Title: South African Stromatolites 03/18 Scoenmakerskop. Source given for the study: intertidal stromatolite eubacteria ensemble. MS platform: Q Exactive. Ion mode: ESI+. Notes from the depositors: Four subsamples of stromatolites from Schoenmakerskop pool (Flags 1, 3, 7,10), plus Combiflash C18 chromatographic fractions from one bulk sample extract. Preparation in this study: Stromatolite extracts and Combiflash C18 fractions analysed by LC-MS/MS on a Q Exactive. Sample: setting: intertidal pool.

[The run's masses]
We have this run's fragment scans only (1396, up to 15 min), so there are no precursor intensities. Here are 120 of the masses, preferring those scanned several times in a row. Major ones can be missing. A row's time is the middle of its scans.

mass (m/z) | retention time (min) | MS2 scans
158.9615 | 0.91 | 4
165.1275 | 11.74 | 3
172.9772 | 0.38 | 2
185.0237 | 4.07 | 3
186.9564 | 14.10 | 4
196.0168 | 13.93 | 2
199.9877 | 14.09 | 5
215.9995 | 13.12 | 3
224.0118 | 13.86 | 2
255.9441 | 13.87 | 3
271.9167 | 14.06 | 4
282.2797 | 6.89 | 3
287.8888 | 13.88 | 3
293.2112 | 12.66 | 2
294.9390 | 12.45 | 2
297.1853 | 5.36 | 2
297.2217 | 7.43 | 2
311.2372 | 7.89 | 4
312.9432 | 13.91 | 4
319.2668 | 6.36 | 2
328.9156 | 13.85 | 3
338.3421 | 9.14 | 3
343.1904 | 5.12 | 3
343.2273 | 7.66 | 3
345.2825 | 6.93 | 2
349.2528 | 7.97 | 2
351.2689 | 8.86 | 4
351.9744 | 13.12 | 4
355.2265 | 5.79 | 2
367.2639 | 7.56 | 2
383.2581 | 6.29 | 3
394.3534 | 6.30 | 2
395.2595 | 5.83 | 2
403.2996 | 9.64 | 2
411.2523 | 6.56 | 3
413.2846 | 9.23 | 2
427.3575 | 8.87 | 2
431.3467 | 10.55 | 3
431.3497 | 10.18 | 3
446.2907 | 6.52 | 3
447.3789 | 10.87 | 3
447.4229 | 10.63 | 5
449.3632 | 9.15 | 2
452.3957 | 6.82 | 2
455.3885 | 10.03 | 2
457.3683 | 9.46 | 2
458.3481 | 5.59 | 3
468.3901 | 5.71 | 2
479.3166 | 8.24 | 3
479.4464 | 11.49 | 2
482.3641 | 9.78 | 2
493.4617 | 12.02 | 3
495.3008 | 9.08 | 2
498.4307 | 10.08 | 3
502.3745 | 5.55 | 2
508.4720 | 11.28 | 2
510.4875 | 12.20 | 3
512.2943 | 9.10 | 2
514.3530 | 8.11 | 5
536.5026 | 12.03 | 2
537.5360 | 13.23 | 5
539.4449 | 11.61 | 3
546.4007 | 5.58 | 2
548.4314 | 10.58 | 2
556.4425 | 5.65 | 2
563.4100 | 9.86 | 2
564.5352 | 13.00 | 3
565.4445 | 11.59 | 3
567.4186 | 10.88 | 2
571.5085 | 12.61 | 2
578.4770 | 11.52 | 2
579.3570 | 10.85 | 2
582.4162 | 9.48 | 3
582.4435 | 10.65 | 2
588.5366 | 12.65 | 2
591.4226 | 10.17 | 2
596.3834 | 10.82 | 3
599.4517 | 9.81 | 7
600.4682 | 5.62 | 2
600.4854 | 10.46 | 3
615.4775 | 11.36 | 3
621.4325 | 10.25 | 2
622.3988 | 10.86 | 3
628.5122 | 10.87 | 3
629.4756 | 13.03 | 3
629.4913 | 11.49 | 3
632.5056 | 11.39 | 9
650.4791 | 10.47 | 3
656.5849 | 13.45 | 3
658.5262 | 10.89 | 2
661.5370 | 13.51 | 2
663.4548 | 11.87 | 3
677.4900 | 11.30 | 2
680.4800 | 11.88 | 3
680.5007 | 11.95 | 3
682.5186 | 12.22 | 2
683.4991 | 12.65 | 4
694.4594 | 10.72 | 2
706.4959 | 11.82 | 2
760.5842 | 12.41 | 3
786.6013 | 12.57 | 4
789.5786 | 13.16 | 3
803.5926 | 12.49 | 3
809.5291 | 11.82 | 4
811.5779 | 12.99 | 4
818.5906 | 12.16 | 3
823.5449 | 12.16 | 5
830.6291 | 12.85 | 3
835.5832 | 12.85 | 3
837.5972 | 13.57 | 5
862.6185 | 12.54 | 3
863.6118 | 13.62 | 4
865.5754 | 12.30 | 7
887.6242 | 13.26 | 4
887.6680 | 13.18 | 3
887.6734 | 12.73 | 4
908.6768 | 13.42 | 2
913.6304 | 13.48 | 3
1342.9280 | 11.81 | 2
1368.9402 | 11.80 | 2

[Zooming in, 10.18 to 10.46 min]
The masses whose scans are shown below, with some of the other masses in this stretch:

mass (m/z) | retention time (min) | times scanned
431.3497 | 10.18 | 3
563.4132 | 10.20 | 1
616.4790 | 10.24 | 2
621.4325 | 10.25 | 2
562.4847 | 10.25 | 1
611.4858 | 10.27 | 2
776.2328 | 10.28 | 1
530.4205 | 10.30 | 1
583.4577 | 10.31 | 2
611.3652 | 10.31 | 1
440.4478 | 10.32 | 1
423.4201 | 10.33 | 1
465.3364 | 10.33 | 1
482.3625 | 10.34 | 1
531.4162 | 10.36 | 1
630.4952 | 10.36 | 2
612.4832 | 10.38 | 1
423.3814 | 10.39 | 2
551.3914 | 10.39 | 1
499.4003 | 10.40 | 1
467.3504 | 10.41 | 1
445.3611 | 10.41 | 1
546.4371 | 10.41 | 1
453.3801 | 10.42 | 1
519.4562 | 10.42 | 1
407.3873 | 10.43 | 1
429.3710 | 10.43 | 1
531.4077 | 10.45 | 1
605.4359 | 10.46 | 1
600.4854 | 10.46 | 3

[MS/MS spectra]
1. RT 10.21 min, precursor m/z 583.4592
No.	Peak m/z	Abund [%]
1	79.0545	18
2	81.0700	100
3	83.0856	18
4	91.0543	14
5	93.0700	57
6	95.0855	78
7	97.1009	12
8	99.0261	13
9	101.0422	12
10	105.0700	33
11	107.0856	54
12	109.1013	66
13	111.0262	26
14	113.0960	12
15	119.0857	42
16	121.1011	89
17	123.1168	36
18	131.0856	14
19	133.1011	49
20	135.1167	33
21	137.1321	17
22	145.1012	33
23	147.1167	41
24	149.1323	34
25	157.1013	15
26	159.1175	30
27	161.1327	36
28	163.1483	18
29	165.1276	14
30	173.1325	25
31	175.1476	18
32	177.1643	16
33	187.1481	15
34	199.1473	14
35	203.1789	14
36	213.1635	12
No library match. Ranked ion formulas (unconfirmed): C34H63O7+, score 0.59. The first would be C34H62O7 as [M+H]+. Under C34H63O7+: fragment formulas: 213.1635 C16H21+, 203.1789 C15H23+, 187.1481 C14H19+, 177.1643 C13H21+, 175.1476 C13H19+, 173.1325 C13H17+, 165.1276 C11H17O+, 163.1483 C12H19+, 161.1327 C12H17+, 159.1175 C12H15+, 157.1013 C12H13+, 149.1323 C11H17+, 147.1167 C11H15+, 145.1012 C11H13+, 137.1321 C10H17+, 135.1167 C10H15+, 133.1011 C10H13+, 131.0856 C10H11+, 123.1168 C9H15+, 119.0857 C9H11+, 113.0960 C7H13O+, 109.1013 C8H13+, 107.0856 C8H11+, 105.0700 C8H9+, 97.1009 C7H13+, 95.0855 C7H11+, 93.0700 C7H9+, 91.0543 C7H7+, 83.0856 C6H11+, 81.0700 C6H9+, 79.0545 C6H7+.

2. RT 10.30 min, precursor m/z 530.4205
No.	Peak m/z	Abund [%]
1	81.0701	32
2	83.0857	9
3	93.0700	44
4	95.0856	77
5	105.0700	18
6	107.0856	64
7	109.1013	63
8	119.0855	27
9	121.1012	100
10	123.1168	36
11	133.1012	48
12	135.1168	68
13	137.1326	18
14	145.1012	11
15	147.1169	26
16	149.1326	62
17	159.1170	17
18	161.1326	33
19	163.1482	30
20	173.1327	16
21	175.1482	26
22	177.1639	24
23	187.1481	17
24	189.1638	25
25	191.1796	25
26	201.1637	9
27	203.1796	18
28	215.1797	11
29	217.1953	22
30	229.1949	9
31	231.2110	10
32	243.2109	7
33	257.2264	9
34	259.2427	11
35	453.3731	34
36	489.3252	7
Ion C33H56NO4+, likely [M+NH4]+ of C33H52O4; structure open. Estimated probability 0.72.
Fragment ions: 453.3731: C31H49O2+ loss of C2H7NO2; 259.2427: C19H31+; 257.2264: C19H29+; 243.2109: C18H27+; 231.2110: C17H27+; 229.1949: C17H25+; 217.1953: C16H25+; 215.1797: C16H23+; 203.1796: C15H23+; 201.1637: C15H21+; 191.1796: C14H23+; 189.1638: C14H21+; 187.1481: C14H19+; 177.1639: C13H21+; 175.1482: C13H19+; 173.1327: C13H17+; 163.1482: C12H19+; 161.1326: C12H17+; 159.1170: C12H15+; 149.1326: C11H17+; 147.1169: C11H15+; 145.1012: C11H13+; 137.1326: C10H17+; 135.1168: C10H15+; 133.1012: C10H13+; 123.1168: C9H15+; 119.0855: C9H11+; 109.1013: C8H13+; 107.0856: C8H11+; 105.0700: C8H9+; 95.0856: C7H11+; 93.0700: C7H9+; 83.0857: C6H11+; 81.0701: C6H9+

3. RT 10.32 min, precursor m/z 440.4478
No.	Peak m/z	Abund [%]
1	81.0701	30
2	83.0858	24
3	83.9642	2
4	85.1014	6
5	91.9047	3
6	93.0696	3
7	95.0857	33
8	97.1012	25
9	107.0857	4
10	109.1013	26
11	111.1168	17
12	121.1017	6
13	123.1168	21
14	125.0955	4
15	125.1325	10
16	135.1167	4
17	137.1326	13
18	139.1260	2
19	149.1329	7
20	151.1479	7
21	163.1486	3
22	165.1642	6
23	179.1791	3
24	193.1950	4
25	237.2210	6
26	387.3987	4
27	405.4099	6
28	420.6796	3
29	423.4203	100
Best formula C28H57NO2 as [M+H]+; not identified further.
Fragment ions: 423.4203: C28H55O2+ loss of NH3; 405.4099: C28H53O+ loss of H2O + NH3; 237.2210: C16H29O+; 193.1950: C14H25+; 165.1642: C12H21+; 151.1479: C11H19+; 149.1329: C11H17+; 137.1326: C10H17+; 135.1167: C10H15+; 125.1325: C9H17+; 125.0955: C8H13O+; 123.1168: C9H15+; 111.1168: C8H15+; 109.1013: C8H13+; 97.1012: C7H13+; 95.0857: C7H11+; 85.1014: C6H13+; 83.0858: C6H11+; 81.0701: C6H9+

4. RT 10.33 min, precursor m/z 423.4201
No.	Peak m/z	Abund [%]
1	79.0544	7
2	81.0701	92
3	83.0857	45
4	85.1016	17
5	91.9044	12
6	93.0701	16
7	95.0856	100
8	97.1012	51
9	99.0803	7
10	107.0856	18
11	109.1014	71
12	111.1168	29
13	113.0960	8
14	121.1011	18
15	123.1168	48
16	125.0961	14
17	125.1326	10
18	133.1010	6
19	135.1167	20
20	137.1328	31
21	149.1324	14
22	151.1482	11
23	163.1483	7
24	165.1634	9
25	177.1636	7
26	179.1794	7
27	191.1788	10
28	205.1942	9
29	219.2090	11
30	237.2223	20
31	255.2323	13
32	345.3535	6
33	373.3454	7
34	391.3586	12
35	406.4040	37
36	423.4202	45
Elutes with scan 3, and together they fit one molecule, C28H57NO2, as [M+H]+ there and [M+H-NH3]+ here. The ion is then C28H55O2+.
Fragment ions: 423.4202: C28H55O2+ precursor; 345.3535: C25H45+; 255.2323: C16H31O2+; 237.2223: C16H29O+; 191.1788: C14H23+; 179.1794: C13H23+; 177.1636: C13H21+; 165.1634: C12H21+; 163.1483: C12H19+; 151.1482: C11H19+; 149.1324: C11H17+; 137.1328: C10H17+; 135.1167: C10H15+; 133.1010: C10H13+; 125.1326: C9H17+; 125.0961: C8H13O+; 123.1168: C9H15+; 113.0960: C7H13O+; 111.1168: C8H15+; 109.1014: C8H13+; 107.0856: C8H11+; 99.0803: C6H11O+; 97.1012: C7H13+; 95.0856: C7H11+; 93.0701: C7H9+; 85.1016: C6H13+; 83.0857: C6H11+; 81.0701: C6H9+; 79.0544: C6H7+

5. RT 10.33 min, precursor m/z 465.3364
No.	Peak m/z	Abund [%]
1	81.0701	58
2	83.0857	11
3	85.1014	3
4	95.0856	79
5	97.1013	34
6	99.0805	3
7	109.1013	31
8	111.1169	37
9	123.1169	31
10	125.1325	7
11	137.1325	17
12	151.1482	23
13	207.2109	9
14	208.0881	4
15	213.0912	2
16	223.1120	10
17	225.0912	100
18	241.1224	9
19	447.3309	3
Composition C31H45O3+; not identified further. Another ion of the same compound would help confirm this. Estimated probability 0.97.
Fragment ions: 241.1224: C16H17O2+; 225.0912: C15H13O2+; 223.1120: C16H15O+; 207.2109: C15H27+; 151.1482: C11H19+; 137.1325: C10H17+; 125.1325: C9H17+; 123.1169: C9H15+; 111.1169: C8H15+; 109.1013: C8H13+; 97.1013: C7H13+; 95.0856: C7H11+; 83.0857: C6H11+; 81.0701: C6H9+

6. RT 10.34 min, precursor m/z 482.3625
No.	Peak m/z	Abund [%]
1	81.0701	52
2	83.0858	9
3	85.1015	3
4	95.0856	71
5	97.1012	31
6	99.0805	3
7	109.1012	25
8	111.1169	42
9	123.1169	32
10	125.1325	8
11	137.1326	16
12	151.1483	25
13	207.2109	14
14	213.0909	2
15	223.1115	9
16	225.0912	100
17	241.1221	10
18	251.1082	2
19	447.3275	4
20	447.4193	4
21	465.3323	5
Ion C31H48NO3+, likely [M+NH4]+ of C31H44O3; structure open. Estimated probability 0.86.
Fragment ions: 241.1221: C16H17O2+; 225.0912: C15H13O2+; 223.1115: C16H15O+; 207.2109: C15H27+; 151.1483: C11H19+; 137.1326: C10H17+; 125.1325: C9H17+; 123.1169: C9H15+; 111.1169: C8H15+; 109.1012: C8H13+; 97.1012: C7H13+; 95.0856: C7H11+; 83.0858: C6H11+; 81.0701: C6H9+

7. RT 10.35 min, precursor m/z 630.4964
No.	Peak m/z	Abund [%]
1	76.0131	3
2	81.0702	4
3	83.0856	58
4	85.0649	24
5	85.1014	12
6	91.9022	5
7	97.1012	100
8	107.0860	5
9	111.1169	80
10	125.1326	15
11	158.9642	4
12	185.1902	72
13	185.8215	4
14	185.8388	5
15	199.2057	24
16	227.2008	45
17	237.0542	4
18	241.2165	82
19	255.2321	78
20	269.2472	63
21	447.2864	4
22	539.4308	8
Ion C35H68NO8+, likely [M+NH4]+ of C35H64O8; structure open. Estimated probability 0.75.
Fragment ions: 539.4308: C32H59O6+ loss of C3H9NO2; 269.2472: C17H33O2+; 255.2321: C16H31O2+; 241.2165: C15H29O2+; 227.2008: C14H27O2+; 199.2057: C13H27O+; 185.1902: C12H25O+; 125.1326: C9H17+; 111.1169: C8H15+; 107.0860: C8H11+; 97.1012: C7H13+; 85.1014: C6H13+; 85.0649: C5H9O+; 83.0856: C6H11+; 81.0702: C6H9+

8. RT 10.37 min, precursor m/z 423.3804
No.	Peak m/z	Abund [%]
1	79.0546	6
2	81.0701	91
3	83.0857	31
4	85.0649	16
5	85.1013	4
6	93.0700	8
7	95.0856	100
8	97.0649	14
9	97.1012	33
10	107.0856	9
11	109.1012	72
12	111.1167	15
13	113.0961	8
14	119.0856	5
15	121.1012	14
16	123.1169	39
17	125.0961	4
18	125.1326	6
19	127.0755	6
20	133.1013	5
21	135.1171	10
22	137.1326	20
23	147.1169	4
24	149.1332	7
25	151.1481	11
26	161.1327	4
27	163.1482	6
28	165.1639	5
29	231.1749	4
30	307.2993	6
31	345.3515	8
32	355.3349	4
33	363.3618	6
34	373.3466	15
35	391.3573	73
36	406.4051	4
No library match. No formula scored well. Fragments with one fitting formula: 163.1482 C12H19+, 151.1481 C11H19+, 149.1332 C11H17+, 137.1326 C10H17+, 135.1171 C10H15+, 133.1013 C10H13+, 127.0755 C7H11O2+, 125.1326 C9H17+, 123.1169 C9H15+, 113.0961 C7H13O+, 111.1167 C8H15+, 109.1012 C8H13+, 107.0856 C8H11+, 97.1012 C7H13+, 97.0649 C6H9O+, 95.0856 C7H11+, 93.0700 C7H9+, 85.0649 C5H9O+, 83.0857 C6H11+, 81.0701 C6H9+, 79.0546 C6H7+.

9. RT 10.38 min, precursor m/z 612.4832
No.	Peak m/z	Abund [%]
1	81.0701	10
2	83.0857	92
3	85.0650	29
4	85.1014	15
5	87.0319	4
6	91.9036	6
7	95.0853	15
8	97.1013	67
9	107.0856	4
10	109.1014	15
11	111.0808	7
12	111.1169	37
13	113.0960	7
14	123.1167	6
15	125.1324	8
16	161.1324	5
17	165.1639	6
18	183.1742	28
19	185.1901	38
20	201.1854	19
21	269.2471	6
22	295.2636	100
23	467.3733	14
Tentative composition C35H66NO7+. Estimated probability 0.79.
Fragment ions: 467.3733: C28H51O5+; 295.2636: C19H35O2+; 269.2471: C17H33O2+; 201.1854: C12H25O2+; 185.1901: C12H25O+; 183.1742: C12H23O+; 165.1639: C12H21+; 161.1324: C12H17+; 125.1324: C9H17+; 123.1167: C9H15+; 113.0960: C7H13O+; 111.1169: C8H15+; 111.0808: C7H11O+; 109.1014: C8H13+; 107.0856: C8H11+; 97.1013: C7H13+; 95.0853: C7H11+; 85.1014: C6H13+; 85.0650: C5H9O+; 83.0857: C6H11+; 81.0701: C6H9+
Possible structures for C35H62O7 [M+NH4]+ (probability): Molvizarin, CCCCCCCCCCC(O)C1CCC(C2CCC(C(O)CCCCCCCCC(O)CC3=CC(C)OC3=O)O2)O1 (0.12); mosin B, CCCCCCCCCCCCC(O)C1CCC(C(O)CCCCCC(=O)CCCCC(O)CC2=CC(C)OC2=O)O1 (0.07); Annonacinone, CCCCCCCCCCCCC(O)C1CCC(C(O)CCCCC(=O)CCCCCC(O)CC2=CC(C)OC2=O)O1 (0.03); none of these (0.78)

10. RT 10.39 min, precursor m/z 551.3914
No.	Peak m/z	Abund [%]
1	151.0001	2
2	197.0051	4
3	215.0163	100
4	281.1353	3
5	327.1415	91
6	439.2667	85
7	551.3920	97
Ion C30H56NaO7+, likely [M+Na]+ of C30H56O7; structure open. Estimated probability 0.84.
Fragment ions: 551.3920: C30H56NaO7+ precursor; 439.2667: C22H40NaO7+; 327.1415: C14H24NaO7+; 215.0163: C6H8NaO7+
Possible structures for C30H56O7 [M+Na]+ (probability): tris(2-ethylhexyl) 2-hydroxypropane-1,2,3-tricarboxylate, CCCCC(CC)COC(=O)CC(O)(CC(=O)OCC(CC)CCCC)C(=O)OCC(CC)CCCC (0.10); trioctan-3-yl 2-hydroxypropane-1,2,3-tricarboxylate, CCCCCC(CC)OC(=O)CC(O)(CC(=O)OC(CC)CCCCC)C(=O)OC(CC)CCCCC (0.07); CC(C)(C)CC(C)(C)OC(=O)CC(O)(CC(=O)OC(C)(C)CC(C)(C)C)C(=O)OC(C)(C)CC(C)(C)C (0.06); trioctan-4-yl 2-hydroxypropane-1,2,3-tricarboxylate, CCCCC(CCC)OC(=O)CC(O)(CC(=O)OC(CCC)CCCC)C(=O)OC(CCC)CCCC (0.05); trioctan-2-yl 2-hydroxypropane-1,2,3-tricarboxylate, CCCCCCC(C)OC(=O)CC(O)(CC(=O)OC(C)CCCCCC)C(=O)OC(C)CCCCCC (0.04); none of these (0.68)

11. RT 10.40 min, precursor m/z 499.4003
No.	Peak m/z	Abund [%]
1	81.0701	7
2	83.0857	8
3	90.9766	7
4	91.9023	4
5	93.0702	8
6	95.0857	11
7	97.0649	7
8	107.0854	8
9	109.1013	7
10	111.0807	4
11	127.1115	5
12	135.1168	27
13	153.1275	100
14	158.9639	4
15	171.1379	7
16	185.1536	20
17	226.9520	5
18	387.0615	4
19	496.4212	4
Tentative composition C29H55O6+. Estimated probability 0.79.
Fragment ions: 185.1536: C11H21O2+; 171.1379: C10H19O2+; 153.1275: C10H17O+; 135.1168: C10H15+; 127.1115: C8H15O+; 111.0807: C7H11O+; 109.1013: C8H13+; 107.0854: C8H11+; 97.0649: C6H9O+; 95.0857: C7H11+; 93.0702: C7H9+; 83.0857: C6H11+; 81.0701: C6H9+

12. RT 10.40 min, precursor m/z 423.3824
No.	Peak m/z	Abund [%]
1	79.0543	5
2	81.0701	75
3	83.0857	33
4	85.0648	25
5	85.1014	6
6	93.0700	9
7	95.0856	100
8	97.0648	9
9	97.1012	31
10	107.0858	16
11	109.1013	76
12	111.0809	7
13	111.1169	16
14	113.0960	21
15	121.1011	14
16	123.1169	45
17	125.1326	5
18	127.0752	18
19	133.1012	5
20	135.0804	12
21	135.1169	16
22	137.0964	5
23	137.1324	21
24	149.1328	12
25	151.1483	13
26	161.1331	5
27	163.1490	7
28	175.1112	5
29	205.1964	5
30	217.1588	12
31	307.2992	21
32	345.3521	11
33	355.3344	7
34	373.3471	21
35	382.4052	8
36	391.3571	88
Tentatively the lipid MG 24:1 (C27H52O4, [M+H-H2O]+). Estimated probability 0.51.
Fragment ions: 391.3571: C26H47O2+ loss of CH4O; 373.3471: C26H45O+; 345.3521: C25H45+ loss of C2H6O3; 307.2992: C21H39O+; 217.1588: C15H21O+; 175.1112: C12H15O+; 163.1490: C12H19+; 161.1331: C12H17+; 151.1483: C11H19+; 149.1328: C11H17+; 137.1324: C10H17+; 137.0964: C9H13O+; 135.1169: C10H15+; 135.0804: C9H11O+; 133.1012: C10H13+; 127.0752: C7H11O2+; 125.1326: C9H17+; 123.1169: C9H15+; 113.0960: C7H13O+; 111.1169: C8H15+; 111.0809: C7H11O+; 109.1013: C8H13+; 107.0858: C8H11+; 97.1012: C7H13+; 97.0648: C6H9O+; 95.0856: C7H11+; 93.0700: C7H9+; 85.1014: C6H13+; 85.0648: C5H9O+; 83.0857: C6H11+; 81.0701: C6H9+; 79.0543: C6H7+

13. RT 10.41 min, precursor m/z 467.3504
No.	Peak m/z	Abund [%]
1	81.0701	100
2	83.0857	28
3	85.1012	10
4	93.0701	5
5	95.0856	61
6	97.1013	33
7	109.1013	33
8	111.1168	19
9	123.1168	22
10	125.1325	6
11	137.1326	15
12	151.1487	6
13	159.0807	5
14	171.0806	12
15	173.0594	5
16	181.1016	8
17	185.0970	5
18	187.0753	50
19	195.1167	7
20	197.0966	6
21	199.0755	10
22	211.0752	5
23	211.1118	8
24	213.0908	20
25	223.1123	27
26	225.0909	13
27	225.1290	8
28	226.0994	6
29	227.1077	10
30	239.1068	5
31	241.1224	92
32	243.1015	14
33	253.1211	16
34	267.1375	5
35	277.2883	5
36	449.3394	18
Ion C31H47O3+, likely [M+H]+ of C31H46O3; structure open. Estimated probability 0.74.
Fragment ions: 277.2883: C20H37+; 267.1375: C18H19O2+; 243.1015: C15H15O3+; 241.1224: C16H17O2+; 239.1068: C16H15O2+; 227.1077: C15H15O2+; 225.0909: C15H13O2+; 223.1123: C16H15O+; 213.0908: C14H13O2+; 211.1118: C15H15O+; 211.0752: C14H11O2+; 199.0755: C13H11O2+; 197.0966: C14H13O+; 195.1167: C15H15+; 187.0753: C12H11O2+; 185.0970: C13H13O+; 181.1016: C14H13+; 173.0594: C11H9O2+; 171.0806: C12H11O+; 159.0807: C11H11O+; 151.1487: C11H19+; 137.1326: C10H17+; 125.1325: C9H17+; 123.1168: C9H15+; 111.1168: C8H15+; 109.1013: C8H13+; 97.1013: C7H13+; 95.0856: C7H11+; 93.0701: C7H9+; 85.1012: C6H13+; 83.0857: C6H11+; 81.0701: C6H9+
Possible structures for C31H46O3 [M+H]+ (probability): Phytonadione epoxide, (E,2S,3R)-, CC(=CCC12OC1(C)C(=O)c1ccccc1C2=O)CCCC(C)CCCC(C)CCCC(C)C (0.18); omega-hydroxyphylloquinone, CC(=CCC1=C(C)C(=O)c2ccccc2C1=O)CCCC(C)CCCC(C)CCCC(C)CO (0.09); CC(=CCC1=C(C)C(=O)c2ccccc2C1=O)CC(O)CC(C)CCCC(C)CCCC(C)C (0.06); none of these (0.67)

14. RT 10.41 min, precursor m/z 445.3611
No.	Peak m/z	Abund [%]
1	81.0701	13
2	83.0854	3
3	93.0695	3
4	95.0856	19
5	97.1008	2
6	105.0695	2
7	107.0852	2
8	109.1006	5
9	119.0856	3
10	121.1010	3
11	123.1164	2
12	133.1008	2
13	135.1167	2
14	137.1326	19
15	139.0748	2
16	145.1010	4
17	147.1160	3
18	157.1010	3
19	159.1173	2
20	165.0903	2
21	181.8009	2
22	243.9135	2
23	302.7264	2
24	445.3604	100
[M+H]+ of C28H48N2S; best candidate, uncertain: CC(C)CCCC(C)C1CCC2C3CC=C4CC(SC(=N)N)CCC4(C)C3CCC12C. Estimated probability 0.66.
Fragment ions: 445.3604: C28H49N2S+ precursor; 159.1173: C12H15+; 157.1010: C12H13+; 147.1160: C11H15+; 145.1010: C11H13+; 137.1326: C10H17+; 135.1167: C10H15+; 133.1008: C10H13+; 123.1164: C9H15+; 119.0856: C9H11+; 109.1006: C8H13+; 107.0852: C8H11+; 105.0695: C8H9+; 97.1008: C7H13+; 95.0856: C7H11+; 93.0695: C7H9+; 83.0854: C6H11+; 81.0701: C6H9+
Possible structures for C28H48N2S [M+H]+ (probability): CC(C)CCCC(C)C1CCC2C3CC=C4CC(SC(=N)N)CCC4(C)C3CCC12C (0.66); none of these (0.34)

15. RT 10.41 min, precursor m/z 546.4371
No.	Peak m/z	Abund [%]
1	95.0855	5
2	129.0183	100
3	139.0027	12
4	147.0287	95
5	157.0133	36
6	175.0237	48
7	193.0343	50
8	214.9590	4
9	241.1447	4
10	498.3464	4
Appears at about the same time as scan 10, and together they fit one molecule, C30H56O7, as [M+Na]+ there and [M+NH4]+ here. That would make the ion C30H60NO7+.
Fragment ions: 193.0343: C6H9O7+; 175.0237: C6H7O6+; 157.0133: C6H5O5+; 147.0287: C5H7O5+; 129.0183: C5H5O4+; 95.0855: C7H11+

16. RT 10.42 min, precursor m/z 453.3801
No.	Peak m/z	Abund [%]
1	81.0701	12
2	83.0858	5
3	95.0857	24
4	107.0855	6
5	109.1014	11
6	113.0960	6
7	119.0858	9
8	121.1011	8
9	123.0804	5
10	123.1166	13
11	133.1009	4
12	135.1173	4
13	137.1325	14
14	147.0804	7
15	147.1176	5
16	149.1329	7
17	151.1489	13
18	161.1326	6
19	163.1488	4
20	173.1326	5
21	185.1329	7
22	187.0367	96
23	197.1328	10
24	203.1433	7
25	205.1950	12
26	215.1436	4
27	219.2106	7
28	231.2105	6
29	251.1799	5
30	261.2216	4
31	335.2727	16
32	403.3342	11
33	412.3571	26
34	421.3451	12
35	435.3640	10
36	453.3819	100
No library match. No formula scored well. Fragments with one fitting formula: 173.1326 C13H17+, 161.1326 C12H17+, 151.1489 C11H19+, 149.1329 C11H17+, 137.1325 C10H17+, 123.1166 C9H15+, 119.0858 C9H11+, 109.1014 C8H13+, 107.0855 C8H11+, 95.0857 C7H11+, 83.0858 C6H11+, 81.0701 C6H9+.

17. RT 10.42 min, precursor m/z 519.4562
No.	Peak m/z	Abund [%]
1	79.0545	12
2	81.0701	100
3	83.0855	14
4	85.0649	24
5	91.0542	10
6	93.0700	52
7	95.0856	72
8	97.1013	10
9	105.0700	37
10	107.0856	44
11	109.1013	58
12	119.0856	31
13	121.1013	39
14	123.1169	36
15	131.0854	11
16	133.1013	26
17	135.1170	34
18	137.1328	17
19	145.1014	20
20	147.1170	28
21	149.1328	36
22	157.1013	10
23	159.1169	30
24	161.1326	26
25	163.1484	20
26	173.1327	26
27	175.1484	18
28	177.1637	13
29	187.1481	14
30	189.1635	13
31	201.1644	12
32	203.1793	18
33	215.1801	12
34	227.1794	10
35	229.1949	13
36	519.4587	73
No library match. Ranked ion formulas (unconfirmed): C37H59O+, score 0.80. Under C37H59O+: peaks explained: 229.1949 C17H25+, 227.1794 C17H23+, 215.1801 C16H23+, 203.1793 C15H23+, 201.1644 C15H21+, 189.1635 C14H21+, 187.1481 C14H19+, 177.1637 C13H21+, 175.1484 C13H19+, 173.1327 C13H17+, 163.1484 C12H19+, 161.1326 C12H17+, 159.1169 C12H15+, 157.1013 C12H13+, 149.1328 C11H17+, 147.1170 C11H15+, 145.1014 C11H13+, 137.1328 C10H17+, 135.1170 C10H15+, 133.1013 C10H13+, 131.0854 C10H11+, 123.1169 C9H15+, 119.0856 C9H11+, 109.1013 C8H13+, 107.0856 C8H11+, 105.0700 C8H9+, 97.1013 C7H13+, 95.0856 C7H11+, 93.0700 C7H9+, 91.0542 C7H7+, 85.0649 C5H9O+, 83.0855 C6H11+, 81.0701 C6H9+, 79.0545 C6H7+.

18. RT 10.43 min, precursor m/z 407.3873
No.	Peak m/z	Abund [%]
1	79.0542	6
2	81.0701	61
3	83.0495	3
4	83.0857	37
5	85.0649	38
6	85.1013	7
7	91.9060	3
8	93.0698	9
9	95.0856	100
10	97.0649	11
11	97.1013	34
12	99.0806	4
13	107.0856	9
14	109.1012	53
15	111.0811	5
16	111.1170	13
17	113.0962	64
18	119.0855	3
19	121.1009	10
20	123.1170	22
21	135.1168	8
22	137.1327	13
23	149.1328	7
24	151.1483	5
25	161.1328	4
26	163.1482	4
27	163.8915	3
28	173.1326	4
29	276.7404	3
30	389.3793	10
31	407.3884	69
Composition C27H51O2+; not identified further. Estimated probability 0.99.
Fragment ions: 407.3884: C27H51O2+ precursor; 389.3793: C27H49O+ loss of H2O; 173.1326: C13H17+; 151.1483: C11H19+; 149.1328: C11H17+; 137.1327: C10H17+; 135.1168: C10H15+; 123.1170: C9H15+; 113.0962: C7H13O+; 111.1170: C8H15+; 111.0811: C7H11O+; 109.1012: C8H13+; 107.0856: C8H11+; 99.0806: C6H11O+; 97.1013: C7H13+; 97.0649: C6H9O+; 95.0856: C7H11+; 93.0698: C7H9+; 85.1013: C6H13+; 85.0649: C5H9O+; 83.0857: C6H11+; 81.0701: C6H9+; 79.0542: C6H7+

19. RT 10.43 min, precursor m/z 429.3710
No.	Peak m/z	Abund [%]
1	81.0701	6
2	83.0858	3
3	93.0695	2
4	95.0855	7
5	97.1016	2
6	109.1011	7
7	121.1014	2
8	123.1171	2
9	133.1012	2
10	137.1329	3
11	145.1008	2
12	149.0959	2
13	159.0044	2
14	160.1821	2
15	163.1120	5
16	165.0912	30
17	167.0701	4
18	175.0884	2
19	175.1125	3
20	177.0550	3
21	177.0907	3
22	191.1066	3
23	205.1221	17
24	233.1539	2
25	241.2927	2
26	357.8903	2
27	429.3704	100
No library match. Ranked ion formulas (unconfirmed): C24H49N2O4+, score 0.15. Fragments with one fitting formula: 163.1120 C11H15O+, 145.1008 C11H13+, 137.1329 C10H17+, 133.1012 C10H13+, 123.1171 C9H15+, 109.1011 C8H13+, 97.1016 C7H13+, 95.0855 C7H11+, 93.0695 C7H9+, 83.0858 C6H11+, 81.0701 C6H9+.

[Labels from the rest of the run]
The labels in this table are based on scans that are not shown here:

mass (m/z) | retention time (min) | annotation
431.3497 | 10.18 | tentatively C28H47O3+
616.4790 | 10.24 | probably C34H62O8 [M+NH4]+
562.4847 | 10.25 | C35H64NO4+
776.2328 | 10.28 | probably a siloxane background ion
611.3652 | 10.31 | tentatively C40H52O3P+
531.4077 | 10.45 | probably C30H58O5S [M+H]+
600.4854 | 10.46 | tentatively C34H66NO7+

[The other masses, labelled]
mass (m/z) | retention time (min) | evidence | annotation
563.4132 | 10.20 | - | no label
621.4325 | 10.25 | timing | probably [M+Na]+ of the molecule that gives 616.4790 (C34H62O8)
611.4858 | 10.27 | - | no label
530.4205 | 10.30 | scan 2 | probably C33H52O4 [M+NH4]+
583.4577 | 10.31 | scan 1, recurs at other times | no label (perhaps background, or a peak's tail)
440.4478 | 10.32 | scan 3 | probably C28H57NO2 [M+H]+
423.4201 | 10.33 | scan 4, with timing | probably [M+H-NH3]+ of the molecule that gives 440.4478 (C28H57NO2)
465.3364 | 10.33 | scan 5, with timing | probably [M+H]+ of the molecule that gives 482.3625 (C31H44O3)
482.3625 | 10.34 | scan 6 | probably C31H44O3 [M+NH4]+
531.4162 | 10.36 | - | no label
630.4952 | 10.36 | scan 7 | probably C35H64O8 [M+NH4]+
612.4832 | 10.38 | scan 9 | tentatively C35H66NO7+
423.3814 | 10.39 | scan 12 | tentatively MG 24:1, C27H52O4 [M+H-H2O]+
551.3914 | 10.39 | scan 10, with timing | probably [M+Na]+ of the molecule that gives 546.4371 (C30H56O7)
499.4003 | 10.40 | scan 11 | tentatively C29H55O6+
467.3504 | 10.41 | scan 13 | probably C31H46O3 [M+H]+
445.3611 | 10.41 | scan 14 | tentatively CC(C)CCCC(C)C1CCC2C3CC=C4CC(SC(=N)N)CCC4(C)C3CCC12C, C28H48N2S [M+H]+
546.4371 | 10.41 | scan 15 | probably C30H56O7 [M+NH4]+
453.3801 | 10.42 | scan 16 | no label
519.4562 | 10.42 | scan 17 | no label
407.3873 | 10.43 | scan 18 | C27H51O2+
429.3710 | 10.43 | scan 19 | no label
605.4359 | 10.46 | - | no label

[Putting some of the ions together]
- At 10.24 min, 2 masses probably come from one molecule, C34H62O8: 616.4790 [M+NH4]+ and 621.4325 [M+Na]+.
- At 10.32 min, 2 masses probably come from one molecule, C28H57NO2: 440.4478 [M+H]+ and 423.4201 [M+H-NH3]+.
- At 10.34 min, 2 masses probably come from one molecule, C31H44O3: 482.3625 [M+NH4]+ and 465.3364 [M+H]+.
- At 10.41 min, 2 masses probably come from one molecule, C30H56O7: 546.4371 [M+NH4]+ and 551.3914 [M+Na]+.